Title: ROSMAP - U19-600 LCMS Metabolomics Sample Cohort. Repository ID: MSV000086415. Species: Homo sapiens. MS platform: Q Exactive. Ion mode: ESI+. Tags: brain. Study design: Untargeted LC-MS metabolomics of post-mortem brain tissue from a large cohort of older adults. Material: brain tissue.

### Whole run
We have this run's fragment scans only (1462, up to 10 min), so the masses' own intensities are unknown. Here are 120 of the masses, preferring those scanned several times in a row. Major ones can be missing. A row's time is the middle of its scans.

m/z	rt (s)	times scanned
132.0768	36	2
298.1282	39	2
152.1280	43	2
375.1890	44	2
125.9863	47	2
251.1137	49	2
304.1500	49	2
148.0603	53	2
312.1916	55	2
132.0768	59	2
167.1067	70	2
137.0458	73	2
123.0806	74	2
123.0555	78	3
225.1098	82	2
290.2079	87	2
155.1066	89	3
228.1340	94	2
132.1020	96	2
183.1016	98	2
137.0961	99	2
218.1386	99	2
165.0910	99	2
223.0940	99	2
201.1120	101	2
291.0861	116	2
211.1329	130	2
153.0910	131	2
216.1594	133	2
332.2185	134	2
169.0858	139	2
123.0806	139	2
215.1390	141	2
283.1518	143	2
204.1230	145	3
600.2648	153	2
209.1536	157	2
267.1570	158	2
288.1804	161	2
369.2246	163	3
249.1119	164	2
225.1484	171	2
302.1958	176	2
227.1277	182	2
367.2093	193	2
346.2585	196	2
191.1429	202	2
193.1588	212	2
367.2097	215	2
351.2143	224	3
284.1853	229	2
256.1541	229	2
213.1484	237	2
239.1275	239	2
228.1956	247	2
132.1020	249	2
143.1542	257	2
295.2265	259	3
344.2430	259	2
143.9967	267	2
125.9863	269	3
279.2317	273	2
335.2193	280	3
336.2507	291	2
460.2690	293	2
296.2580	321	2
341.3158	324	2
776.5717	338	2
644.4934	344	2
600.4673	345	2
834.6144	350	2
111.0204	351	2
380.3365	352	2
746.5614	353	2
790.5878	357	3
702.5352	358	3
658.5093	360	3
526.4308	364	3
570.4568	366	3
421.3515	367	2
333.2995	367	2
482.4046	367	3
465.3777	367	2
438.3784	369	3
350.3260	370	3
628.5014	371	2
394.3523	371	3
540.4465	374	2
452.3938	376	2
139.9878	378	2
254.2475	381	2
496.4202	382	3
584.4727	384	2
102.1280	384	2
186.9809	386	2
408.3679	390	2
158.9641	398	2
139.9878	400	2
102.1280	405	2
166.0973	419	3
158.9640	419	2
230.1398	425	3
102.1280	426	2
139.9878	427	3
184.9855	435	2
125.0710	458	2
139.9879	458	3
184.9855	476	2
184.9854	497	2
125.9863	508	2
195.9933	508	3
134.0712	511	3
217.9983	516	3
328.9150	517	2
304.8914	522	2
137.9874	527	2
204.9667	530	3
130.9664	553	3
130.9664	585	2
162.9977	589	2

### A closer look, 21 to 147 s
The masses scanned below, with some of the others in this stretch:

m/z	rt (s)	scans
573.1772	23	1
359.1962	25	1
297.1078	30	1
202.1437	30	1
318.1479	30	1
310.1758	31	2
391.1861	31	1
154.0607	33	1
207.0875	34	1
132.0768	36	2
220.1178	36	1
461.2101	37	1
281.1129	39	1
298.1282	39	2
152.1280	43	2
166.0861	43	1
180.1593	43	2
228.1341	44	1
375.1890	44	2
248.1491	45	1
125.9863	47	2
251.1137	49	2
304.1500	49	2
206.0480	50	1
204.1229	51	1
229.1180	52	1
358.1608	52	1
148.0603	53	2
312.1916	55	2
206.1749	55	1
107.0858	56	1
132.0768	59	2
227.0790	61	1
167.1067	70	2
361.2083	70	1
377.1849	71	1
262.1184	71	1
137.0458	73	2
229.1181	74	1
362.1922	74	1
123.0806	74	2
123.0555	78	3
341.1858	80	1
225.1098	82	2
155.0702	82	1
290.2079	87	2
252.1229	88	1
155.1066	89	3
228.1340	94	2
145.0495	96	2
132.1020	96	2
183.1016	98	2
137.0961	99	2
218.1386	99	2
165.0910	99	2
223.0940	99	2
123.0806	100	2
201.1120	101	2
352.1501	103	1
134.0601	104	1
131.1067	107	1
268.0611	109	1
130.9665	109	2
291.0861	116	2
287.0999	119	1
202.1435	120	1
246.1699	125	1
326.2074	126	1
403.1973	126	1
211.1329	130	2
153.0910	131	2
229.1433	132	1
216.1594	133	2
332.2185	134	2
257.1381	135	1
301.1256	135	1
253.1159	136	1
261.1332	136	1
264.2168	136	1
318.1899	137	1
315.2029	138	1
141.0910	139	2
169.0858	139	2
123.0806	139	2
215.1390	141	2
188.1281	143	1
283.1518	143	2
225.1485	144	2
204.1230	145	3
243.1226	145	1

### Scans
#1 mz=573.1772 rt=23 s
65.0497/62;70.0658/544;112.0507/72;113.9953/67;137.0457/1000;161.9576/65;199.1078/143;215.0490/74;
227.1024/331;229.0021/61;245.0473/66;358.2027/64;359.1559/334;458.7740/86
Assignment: Small ions: 137.0457 C5H5N4O+, 112.0507 C4H6N3O+.

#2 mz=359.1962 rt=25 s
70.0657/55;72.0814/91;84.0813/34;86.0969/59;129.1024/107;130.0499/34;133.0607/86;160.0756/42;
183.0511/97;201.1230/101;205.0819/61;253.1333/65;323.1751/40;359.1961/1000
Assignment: Assigned product ions: 201.1230 C9H17N2O3+, 129.1024 C6H13N2O+. Ion C20H27N2O4+, likely [M+H]+ of C20H26N2O4; structure open.
Ranked candidates for C20H26N2O4 [M+H]+:
Itopride, COc1ccc(C(=O)NCc2ccc(OCCN(C)C)cc2)cc1OC, p=10%
not listed, p=90%

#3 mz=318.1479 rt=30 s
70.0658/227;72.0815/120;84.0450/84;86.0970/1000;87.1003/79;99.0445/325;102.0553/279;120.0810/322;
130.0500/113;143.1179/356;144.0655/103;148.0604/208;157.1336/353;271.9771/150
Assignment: Peaks explained: 157.1336 C8H17N2O+, 143.1179 C7H15N2O+, 120.0810 C8H10N+, 102.0553 C4H8NO2+, 99.0445 C5H7O2+, 86.0970 C5H12N+. Ion C13H24N3O4S+, likely [M+H]+ of C13H23N3O4S; structure open. Likely class: Carboxylic acids and derivatives.

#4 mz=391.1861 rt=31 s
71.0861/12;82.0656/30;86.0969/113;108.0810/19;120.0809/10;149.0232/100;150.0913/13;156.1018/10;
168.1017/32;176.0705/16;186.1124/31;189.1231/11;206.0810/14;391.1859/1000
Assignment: Best ion formula, uncertain: C20H27N2O6+. Another ion of the same compound would help confirm this.

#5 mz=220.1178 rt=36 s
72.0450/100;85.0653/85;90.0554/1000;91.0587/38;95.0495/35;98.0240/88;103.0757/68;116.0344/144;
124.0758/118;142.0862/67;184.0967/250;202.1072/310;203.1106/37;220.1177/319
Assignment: Fragments: 202.1072 C9H16NO4+, 90.0554 C3H8NO2+. C9H17NO5, seen as [M+H]+. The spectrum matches pantothenic acid, CC(C)(CO)C(O)C(=O)NCCC(=O)O (MSI level 2). A positional isomer or stereoisomer could give the same spectrum.

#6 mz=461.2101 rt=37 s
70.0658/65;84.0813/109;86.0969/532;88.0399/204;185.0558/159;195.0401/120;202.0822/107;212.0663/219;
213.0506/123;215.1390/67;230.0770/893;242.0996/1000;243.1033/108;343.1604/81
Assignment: Elutes with scan 5, and the two masses fit one molecule, C9H17NO5, as [M+H]+ there and [2M+Na]+ here. So this ion is probably C18H34N2NaO10+.

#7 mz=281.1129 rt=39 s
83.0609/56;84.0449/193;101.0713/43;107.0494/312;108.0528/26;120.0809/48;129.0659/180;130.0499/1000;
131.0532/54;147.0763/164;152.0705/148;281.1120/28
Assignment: Assigned product ions: 130.0499 C5H8NO3+, 129.0659 C5H9N2O2+, 107.0494 C7H7O+, 84.0449 C4H6NO+. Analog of FA 9:4 amide of glutamine; mass difference +1.9793, +O -CH2. That gives C13H16N2O5 ([M+H]+).

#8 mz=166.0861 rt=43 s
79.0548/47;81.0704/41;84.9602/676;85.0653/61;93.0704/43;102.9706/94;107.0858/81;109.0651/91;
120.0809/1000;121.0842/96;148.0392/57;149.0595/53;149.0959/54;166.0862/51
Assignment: The ion is C9H12NO2+. May be an in-source fragment.

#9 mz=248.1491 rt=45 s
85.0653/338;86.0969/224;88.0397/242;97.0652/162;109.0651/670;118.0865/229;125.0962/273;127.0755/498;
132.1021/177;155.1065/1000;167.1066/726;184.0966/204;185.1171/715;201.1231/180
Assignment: Assigned ions: 185.1171 C10H17O3+, 167.1066 C10H15O2+, 155.1065 C9H15O2+, 127.0755 C7H11O2+, 109.0651 C7H9O+, 85.0653 C5H9O+. The ion is C11H22NO5+.

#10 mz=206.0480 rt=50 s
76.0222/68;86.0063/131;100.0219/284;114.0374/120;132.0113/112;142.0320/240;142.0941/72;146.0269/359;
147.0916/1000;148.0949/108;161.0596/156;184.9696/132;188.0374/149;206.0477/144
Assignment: Assigned ions: 146.0269 C5H8NO2S+, 100.0219 C4H6NS+. Ion C7H12NO4S+, likely [M+H]+ of C7H11NO4S; structure open.

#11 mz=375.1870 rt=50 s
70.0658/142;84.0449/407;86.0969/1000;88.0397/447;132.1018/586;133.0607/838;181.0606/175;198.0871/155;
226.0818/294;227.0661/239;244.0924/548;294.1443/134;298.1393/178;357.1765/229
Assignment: Fragments: 244.0924 C9H14N3O5+, 133.0607 C4H9N2O3+, 132.1018 C6H14NO2+, 88.0397 C3H6NO2+, 86.0969 C5H12N+, 84.0449 C4H6NO+. Ion C15H27N4O7+, likely [M+H]+ of C15H26N4O7; structure open.
Ranked candidates for C15H26N4O7 [M+H]+:
Asp-Gln-Leu, CC(C)CC(NC(=O)C(CCC(N)=O)NC(=O)C(N)CC(=O)O)C(=O)O, p=9%
Asp-Gln-Ile, CCC(C)C(NC(=O)C(CCC(N)=O)NC(=O)C(N)CC(=O)O)C(=O)O, p=4%
not listed, p=87%

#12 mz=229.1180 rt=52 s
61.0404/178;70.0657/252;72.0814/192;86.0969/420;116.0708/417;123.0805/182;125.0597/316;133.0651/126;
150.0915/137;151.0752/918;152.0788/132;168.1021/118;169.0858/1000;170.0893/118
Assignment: Fragments: 169.0858 C9H13O3+, 151.0752 C9H11O2+, 86.0969 C5H12N+. The ion is C10H17N2O4+.

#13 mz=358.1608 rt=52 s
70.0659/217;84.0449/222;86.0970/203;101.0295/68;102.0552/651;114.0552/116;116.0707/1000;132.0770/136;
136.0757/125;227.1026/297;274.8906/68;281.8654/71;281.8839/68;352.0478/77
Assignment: Assigned product ions: 227.1026 C10H15N2O4+, 116.0707 C5H10NO2+, 102.0552 C4H8NO2+, 84.0449 C4H6NO+. Ion C15H24N3O7+, likely [M+H]+ of C15H23N3O7; structure open.

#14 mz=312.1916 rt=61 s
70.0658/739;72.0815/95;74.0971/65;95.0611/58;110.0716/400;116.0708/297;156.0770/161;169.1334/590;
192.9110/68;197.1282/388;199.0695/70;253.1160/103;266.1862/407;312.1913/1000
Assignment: Fragments: 266.1862 C14H24N3O2+, 169.1334 C9H17N2O+, 110.0716 C5H8N3+, 70.0658 C4H8N+. Ion C15H26N3O4+, likely [M+H]+ of C15H25N3O4; structure open.
Ranked candidates for C15H25N3O4 [M+H]+:
Pro-Val-Pro, CC(C)C(NC(=O)C1CCCN1)C(=O)N1CCCC1C(=O)O, p=48%
not listed, p=52%

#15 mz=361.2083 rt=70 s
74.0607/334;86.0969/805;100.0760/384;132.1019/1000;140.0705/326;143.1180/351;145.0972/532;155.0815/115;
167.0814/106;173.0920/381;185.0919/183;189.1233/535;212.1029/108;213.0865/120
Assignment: Assigned ions: 132.1019 C6H14NO2+, 86.0969 C5H12N+. Ion C15H29N4O6+, likely [M+H]+ of C15H28N4O6; structure open. Likely class: Polypeptides.
Ranked candidates for C15H28N4O6 [M+H]+:
CC(C)CC(NC(=O)CNC(=O)C(NC(=O)C(C)N)C(C)O)C(=O)O (in silico), p=10%
not listed, p=90%

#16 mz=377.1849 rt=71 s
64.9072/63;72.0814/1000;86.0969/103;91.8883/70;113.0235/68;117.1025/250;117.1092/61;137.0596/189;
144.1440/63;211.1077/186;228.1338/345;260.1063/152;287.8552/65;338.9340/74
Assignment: Fragments: 228.1338 C10H18N3O3+, 117.1025 C5H13N2O+, 72.0814 C4H10N+. Ion C15H29N4O5S+, likely [M+H]+ of C15H28N4O5S; structure open. Likely class: Polypeptides.
Ranked candidates for C15H28N4O5S [M+H]+:
Val-Gln-Met, CSCCC(NC(=O)C(CCC(N)=O)NC(=O)C(N)C(C)C)C(=O)O, p=53%
not listed, p=47%

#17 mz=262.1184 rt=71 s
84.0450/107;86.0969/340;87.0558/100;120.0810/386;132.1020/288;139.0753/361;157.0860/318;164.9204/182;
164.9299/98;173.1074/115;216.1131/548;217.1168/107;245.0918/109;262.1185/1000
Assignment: Fragment formulas: 216.1131 C12H14N3O+, 139.0753 C8H11O2+, 120.0810 C8H10N+, 86.0969 C5H12N+. Ion C13H16N3O3+, likely [M+H]+ of C13H15N3O3; structure open. Likely class: Carboxylic acids and derivatives.

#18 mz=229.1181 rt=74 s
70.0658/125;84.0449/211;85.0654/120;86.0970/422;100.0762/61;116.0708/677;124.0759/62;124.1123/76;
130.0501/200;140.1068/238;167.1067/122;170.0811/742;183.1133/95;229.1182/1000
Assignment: Peaks explained: 170.0811 C8H12NO3+, 140.1068 C8H14NO+, 116.0708 C5H10NO2+, 86.0970 C5H12N+. Ion C10H17N2O4+, likely [M+H]+ of C10H16N2O4; structure open.

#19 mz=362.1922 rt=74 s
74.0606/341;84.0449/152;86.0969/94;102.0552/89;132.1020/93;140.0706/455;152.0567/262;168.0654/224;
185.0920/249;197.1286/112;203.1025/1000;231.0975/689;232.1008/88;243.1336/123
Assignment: Fragments: 231.0975 C9H15N2O5+, 203.1025 C8H15N2O4+, 140.0706 C7H10NO2+. Ion C15H28N3O7+, likely [M+H]+ of C15H27N3O7; structure open.
Ranked candidates for C15H27N3O7 [M+H]+:
Thr-Glu-Leu, CC(C)CC(NC(=O)C(CCC(=O)O)NC(=O)C(N)C(C)O)C(=O)O, p=25%
Thr-Glu-Ile, CCC(C)C(NC(=O)C(CCC(=O)O)NC(=O)C(N)C(C)O)C(=O)O, p=9%
not listed, p=66%

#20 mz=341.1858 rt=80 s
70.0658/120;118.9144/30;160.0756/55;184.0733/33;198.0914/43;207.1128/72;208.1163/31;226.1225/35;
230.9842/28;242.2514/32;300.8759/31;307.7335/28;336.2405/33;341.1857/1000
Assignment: Best ion formula, uncertain: C20H25N2O3+. Another ion of the same compound would help confirm this.

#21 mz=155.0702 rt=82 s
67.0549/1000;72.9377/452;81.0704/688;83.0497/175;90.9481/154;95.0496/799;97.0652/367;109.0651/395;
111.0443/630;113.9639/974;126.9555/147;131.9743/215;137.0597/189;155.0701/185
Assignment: Fragments: 111.0443 C6H7O2+, 109.0651 C7H9O+, 97.0652 C6H9O+, 95.0496 C6H7O+, 81.0704 C6H9+, 67.0549 C5H7+. The ion is C8H11O3+.

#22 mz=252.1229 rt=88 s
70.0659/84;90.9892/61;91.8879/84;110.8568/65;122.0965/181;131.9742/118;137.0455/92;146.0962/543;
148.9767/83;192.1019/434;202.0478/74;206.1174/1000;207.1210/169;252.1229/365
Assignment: Peaks explained: 206.1174 C12H16NO2+, 192.1019 C11H14NO2+, 146.0962 C10H12N+. Ion C13H18NO4+, likely [M+H]+ of C13H17NO4; structure open.
Ranked candidates for C13H17NO4 [M+H]+:
COC(=O)C(C)NC(Cc1ccccc1)C(=O)O (in silico), p=10%
1-methyl hydrogen 3-phenyl-2(s),2'(s)-iminodipropionate, COC(=O)C(Cc1ccccc1)NC(C)C(=O)O, p=8%
CC(CC(=O)O)NC(Cc1ccccc1)C(=O)O (in silico), p=4%
not listed, p=78%

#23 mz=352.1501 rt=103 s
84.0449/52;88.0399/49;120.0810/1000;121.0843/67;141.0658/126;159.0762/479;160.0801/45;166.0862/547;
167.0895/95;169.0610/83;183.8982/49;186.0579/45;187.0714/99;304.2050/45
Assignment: Peaks explained: 187.0714 C7H11N2O4+, 169.0610 C7H9N2O3+, 166.0862 C9H12NO2+, 159.0762 C6H11N2O3+, 141.0658 C6H9N2O2+, 120.0810 C8H10N+. [M+H]+ of C16H21N3O6; probably Glu-Gly-Phe, NC(CCC(=O)O)C(=O)NCC(=O)NC(Cc1ccccc1)C(=O)O or a near isomer. Likely class: Polypeptides.

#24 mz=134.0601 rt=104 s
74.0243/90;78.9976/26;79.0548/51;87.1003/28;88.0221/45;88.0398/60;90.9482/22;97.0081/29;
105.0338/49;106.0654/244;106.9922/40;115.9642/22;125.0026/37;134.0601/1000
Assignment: Fragment formulas: 106.0654 C7H8N+, 105.0338 C7H5O+, 79.0548 C6H7+. Ion C8H8NO+, likely [M+H]+ of C8H7NO; structure open.

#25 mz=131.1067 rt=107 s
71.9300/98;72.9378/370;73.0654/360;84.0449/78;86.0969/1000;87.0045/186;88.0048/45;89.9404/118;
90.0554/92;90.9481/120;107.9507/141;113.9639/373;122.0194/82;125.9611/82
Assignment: Small ions: 86.0969 C5H12N+.

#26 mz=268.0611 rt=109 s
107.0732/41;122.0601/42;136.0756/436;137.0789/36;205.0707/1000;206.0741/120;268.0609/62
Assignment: Assigned ions: 136.0756 C8H10NO+, 122.0601 C7H8NO+. Level 3: C10H12F3NO2S | [M+H]+ | Cc1c(OCC(F)(F)F)ccnc1CS(C)=O or isomer

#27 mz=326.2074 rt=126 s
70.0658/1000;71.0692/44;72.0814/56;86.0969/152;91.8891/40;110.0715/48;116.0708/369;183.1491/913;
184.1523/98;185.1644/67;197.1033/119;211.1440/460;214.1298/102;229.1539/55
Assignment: Assigned product ions: 183.1491 C10H19N2O+, 70.0658 C4H8N+. Ion C16H28N3O4+, likely [M+H]+ of C16H27N3O4; structure open.
Ranked candidates for C16H27N3O4 [M+H]+:
Pro-Leu-Pro, CC(C)CC(NC(=O)C1CCCN1)C(=O)N1CCCC1C(=O)O, p=21%
Pro-Ile-Pro, CCC(C)C(NC(=O)C1CCCN1)C(=O)N1CCCC1C(=O)O, p=18%
not listed, p=61%

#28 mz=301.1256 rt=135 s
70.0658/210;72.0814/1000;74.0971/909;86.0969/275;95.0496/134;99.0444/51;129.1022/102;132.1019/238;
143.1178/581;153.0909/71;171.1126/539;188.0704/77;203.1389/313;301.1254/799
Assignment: Small ions: 171.1126 C8H15N2O2+, 143.1178 C7H15N2O+, 132.1019 C6H14NO2+, 95.0496 C6H7O+, 86.0969 C5H12N+.

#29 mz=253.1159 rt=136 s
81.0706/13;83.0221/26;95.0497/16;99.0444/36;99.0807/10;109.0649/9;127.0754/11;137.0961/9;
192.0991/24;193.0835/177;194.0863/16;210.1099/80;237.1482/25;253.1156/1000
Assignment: Mass differences fit HNCO to 210.1099. Small ions: 127.0754 C7H11O2+, 109.0649 C7H9O+, 99.0807 C6H11O+, 99.0444 C5H7O2+, 95.0497 C6H7O+.

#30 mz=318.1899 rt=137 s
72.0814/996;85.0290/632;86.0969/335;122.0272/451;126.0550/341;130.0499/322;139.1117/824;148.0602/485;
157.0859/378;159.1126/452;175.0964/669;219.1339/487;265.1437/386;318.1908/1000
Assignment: Fragments: 175.0964 C8H15O4+, 139.1117 C9H15O+, 72.0814 C4H10N+. [M+H]+ of CAR 8:1;O2, C15H27NO6 (rule-based lipid annotation).

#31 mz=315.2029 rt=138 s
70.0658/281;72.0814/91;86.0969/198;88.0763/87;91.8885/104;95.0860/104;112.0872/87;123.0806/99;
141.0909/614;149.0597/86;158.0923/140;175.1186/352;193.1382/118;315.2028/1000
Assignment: Fragment formulas: 175.1186 C6H15N4O2+, 141.0909 C8H13O2+. Ion C14H27N4O4+, likely [M+H]+ of C14H26N4O4; structure open.
Ranked candidates for C14H26N4O4 [M+H]+:
CCCCC(=O)CCC(=O)NC(CCCNC(=N)N)C(=O)O (in silico), p=17%
not listed, p=83%

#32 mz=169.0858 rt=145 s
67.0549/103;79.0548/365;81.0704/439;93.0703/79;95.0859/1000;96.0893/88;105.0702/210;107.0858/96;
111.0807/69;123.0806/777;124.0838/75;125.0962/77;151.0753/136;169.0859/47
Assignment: Peaks explained: 123.0806 C8H11O+, 95.0859 C7H11+, 81.0704 C6H9+. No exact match. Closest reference: Terrein, CCCC1CC(=O)C(=O)C1=O ([M+H]+ 155.0703), shifted by +14.0157 (+CH2). That gives C9H12O3 ([M+H]+). Likely change: one more CH2 (methylated form or homolog). The scaffold is a hypothesis.

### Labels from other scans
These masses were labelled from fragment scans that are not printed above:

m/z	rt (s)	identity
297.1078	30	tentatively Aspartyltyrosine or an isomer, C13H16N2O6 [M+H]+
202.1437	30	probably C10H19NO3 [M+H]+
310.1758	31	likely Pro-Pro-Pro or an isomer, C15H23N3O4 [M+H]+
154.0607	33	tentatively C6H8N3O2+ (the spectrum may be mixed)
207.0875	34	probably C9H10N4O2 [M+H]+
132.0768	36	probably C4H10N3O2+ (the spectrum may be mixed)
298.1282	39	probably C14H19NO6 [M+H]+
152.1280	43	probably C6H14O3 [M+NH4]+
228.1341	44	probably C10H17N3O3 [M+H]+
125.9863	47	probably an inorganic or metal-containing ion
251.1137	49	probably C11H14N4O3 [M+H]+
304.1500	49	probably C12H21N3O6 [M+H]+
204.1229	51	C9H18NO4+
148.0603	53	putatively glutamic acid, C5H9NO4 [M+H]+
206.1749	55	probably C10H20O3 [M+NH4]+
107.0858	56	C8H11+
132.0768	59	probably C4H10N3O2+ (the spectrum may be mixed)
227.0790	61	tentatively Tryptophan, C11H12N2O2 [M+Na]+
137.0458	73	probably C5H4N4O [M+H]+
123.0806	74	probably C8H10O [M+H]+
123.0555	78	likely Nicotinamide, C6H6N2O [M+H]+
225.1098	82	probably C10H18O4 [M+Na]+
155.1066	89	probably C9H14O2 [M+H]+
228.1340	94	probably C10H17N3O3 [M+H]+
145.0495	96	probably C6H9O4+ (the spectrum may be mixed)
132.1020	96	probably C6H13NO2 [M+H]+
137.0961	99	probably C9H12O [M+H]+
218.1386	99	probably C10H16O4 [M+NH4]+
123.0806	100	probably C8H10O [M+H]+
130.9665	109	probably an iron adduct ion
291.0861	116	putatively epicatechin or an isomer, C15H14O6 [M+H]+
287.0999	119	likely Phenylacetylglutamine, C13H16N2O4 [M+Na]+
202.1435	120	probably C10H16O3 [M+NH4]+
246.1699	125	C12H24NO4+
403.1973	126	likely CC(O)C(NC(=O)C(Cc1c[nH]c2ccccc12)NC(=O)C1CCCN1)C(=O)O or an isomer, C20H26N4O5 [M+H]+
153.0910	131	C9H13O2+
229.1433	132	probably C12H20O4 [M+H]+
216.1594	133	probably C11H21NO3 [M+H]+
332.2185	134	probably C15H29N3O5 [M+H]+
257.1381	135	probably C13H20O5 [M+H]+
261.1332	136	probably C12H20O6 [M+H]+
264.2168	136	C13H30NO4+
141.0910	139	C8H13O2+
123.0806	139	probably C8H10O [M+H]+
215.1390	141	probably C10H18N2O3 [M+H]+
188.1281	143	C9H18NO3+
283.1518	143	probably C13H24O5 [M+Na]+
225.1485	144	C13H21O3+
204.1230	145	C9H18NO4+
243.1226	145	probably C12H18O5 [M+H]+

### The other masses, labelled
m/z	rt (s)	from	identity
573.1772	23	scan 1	unknown
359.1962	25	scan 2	probably C20H26N2O4 [M+H]+
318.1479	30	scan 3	probably C13H23N3O4S [M+H]+
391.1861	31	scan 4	tentatively C20H27N2O6+
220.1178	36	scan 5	putatively pantothenic acid, C9H17NO5 [M+H]+
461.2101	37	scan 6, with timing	probably [2M+Na]+ of the molecule that gives 220.1178 (putatively pantothenic acid)
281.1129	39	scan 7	probably C13H16N2O5 [M+H]+
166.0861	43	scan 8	C9H12NO2+
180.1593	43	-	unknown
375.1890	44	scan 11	probably C15H26N4O7 [M+H]+
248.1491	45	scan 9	C11H22NO5+
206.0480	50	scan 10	probably C7H11NO4S [M+H]+
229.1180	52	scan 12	C10H17N2O4+
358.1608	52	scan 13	probably C15H23N3O7 [M+H]+
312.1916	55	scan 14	probably C15H25N3O4 [M+H]+
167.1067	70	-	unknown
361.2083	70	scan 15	probably C15H28N4O6 [M+H]+
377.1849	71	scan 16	probably C15H28N4O5S [M+H]+
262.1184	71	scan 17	probably C13H15N3O3 [M+H]+
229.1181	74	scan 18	probably C10H16N2O4 [M+H]+
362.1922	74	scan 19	probably C15H27N3O7 [M+H]+
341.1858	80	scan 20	tentatively C20H25N2O3+
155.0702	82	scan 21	C8H11O3+
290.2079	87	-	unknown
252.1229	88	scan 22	probably C13H17NO4 [M+H]+
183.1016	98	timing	probably [M+H-H2O]+ of the molecule that gives 218.1386 (C10H16O4)
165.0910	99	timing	probably [M+H-2H2O]+ of the molecule that gives 218.1386 (C10H16O4)
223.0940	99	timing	probably [M+Na]+ of the molecule that gives 218.1386 (C10H16O4)
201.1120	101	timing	probably [M+H]+ of the molecule that gives 218.1386 (C10H16O4)
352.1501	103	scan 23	likely Glu-Gly-Phe or an isomer, C16H21N3O6 [M+H]+
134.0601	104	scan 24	probably C8H7NO [M+H]+
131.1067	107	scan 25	unknown
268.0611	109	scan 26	tentatively Cc1c(OCC(F)(F)F)ccnc1CS(C)=O or an isomer, C10H12F3NO2S [M+H]+
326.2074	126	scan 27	probably C16H27N3O4 [M+H]+
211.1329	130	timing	probably [M+H-H2O]+ of the molecule that gives 229.1433 (C12H20O4)
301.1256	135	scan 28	unknown
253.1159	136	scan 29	unknown
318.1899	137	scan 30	CAR 8:1;O2, C15H27NO6 [M+H]+
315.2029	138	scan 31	probably C14H26N4O4 [M+H]+
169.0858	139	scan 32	probably C9H12O3 [M+H]+

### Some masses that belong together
- At 36 s, 2 masses probably come from one molecule, putatively pantothenic acid (C9H17NO5): 220.1178 [M+H]+ and 461.2101 [2M+Na]+.
- At 99 s, 5 masses probably come from one molecule, C10H16O4: 218.1386 [M+NH4]+, 201.1120 [M+H]+, 223.0940 [M+Na]+, 183.1016 [M+H-H2O]+ and 165.0910 [M+H-2H2O]+.
- At 132 s, 2 masses probably come from one molecule, C12H20O4: 229.1433 [M+H]+ and 211.1329 [M+H-H2O]+.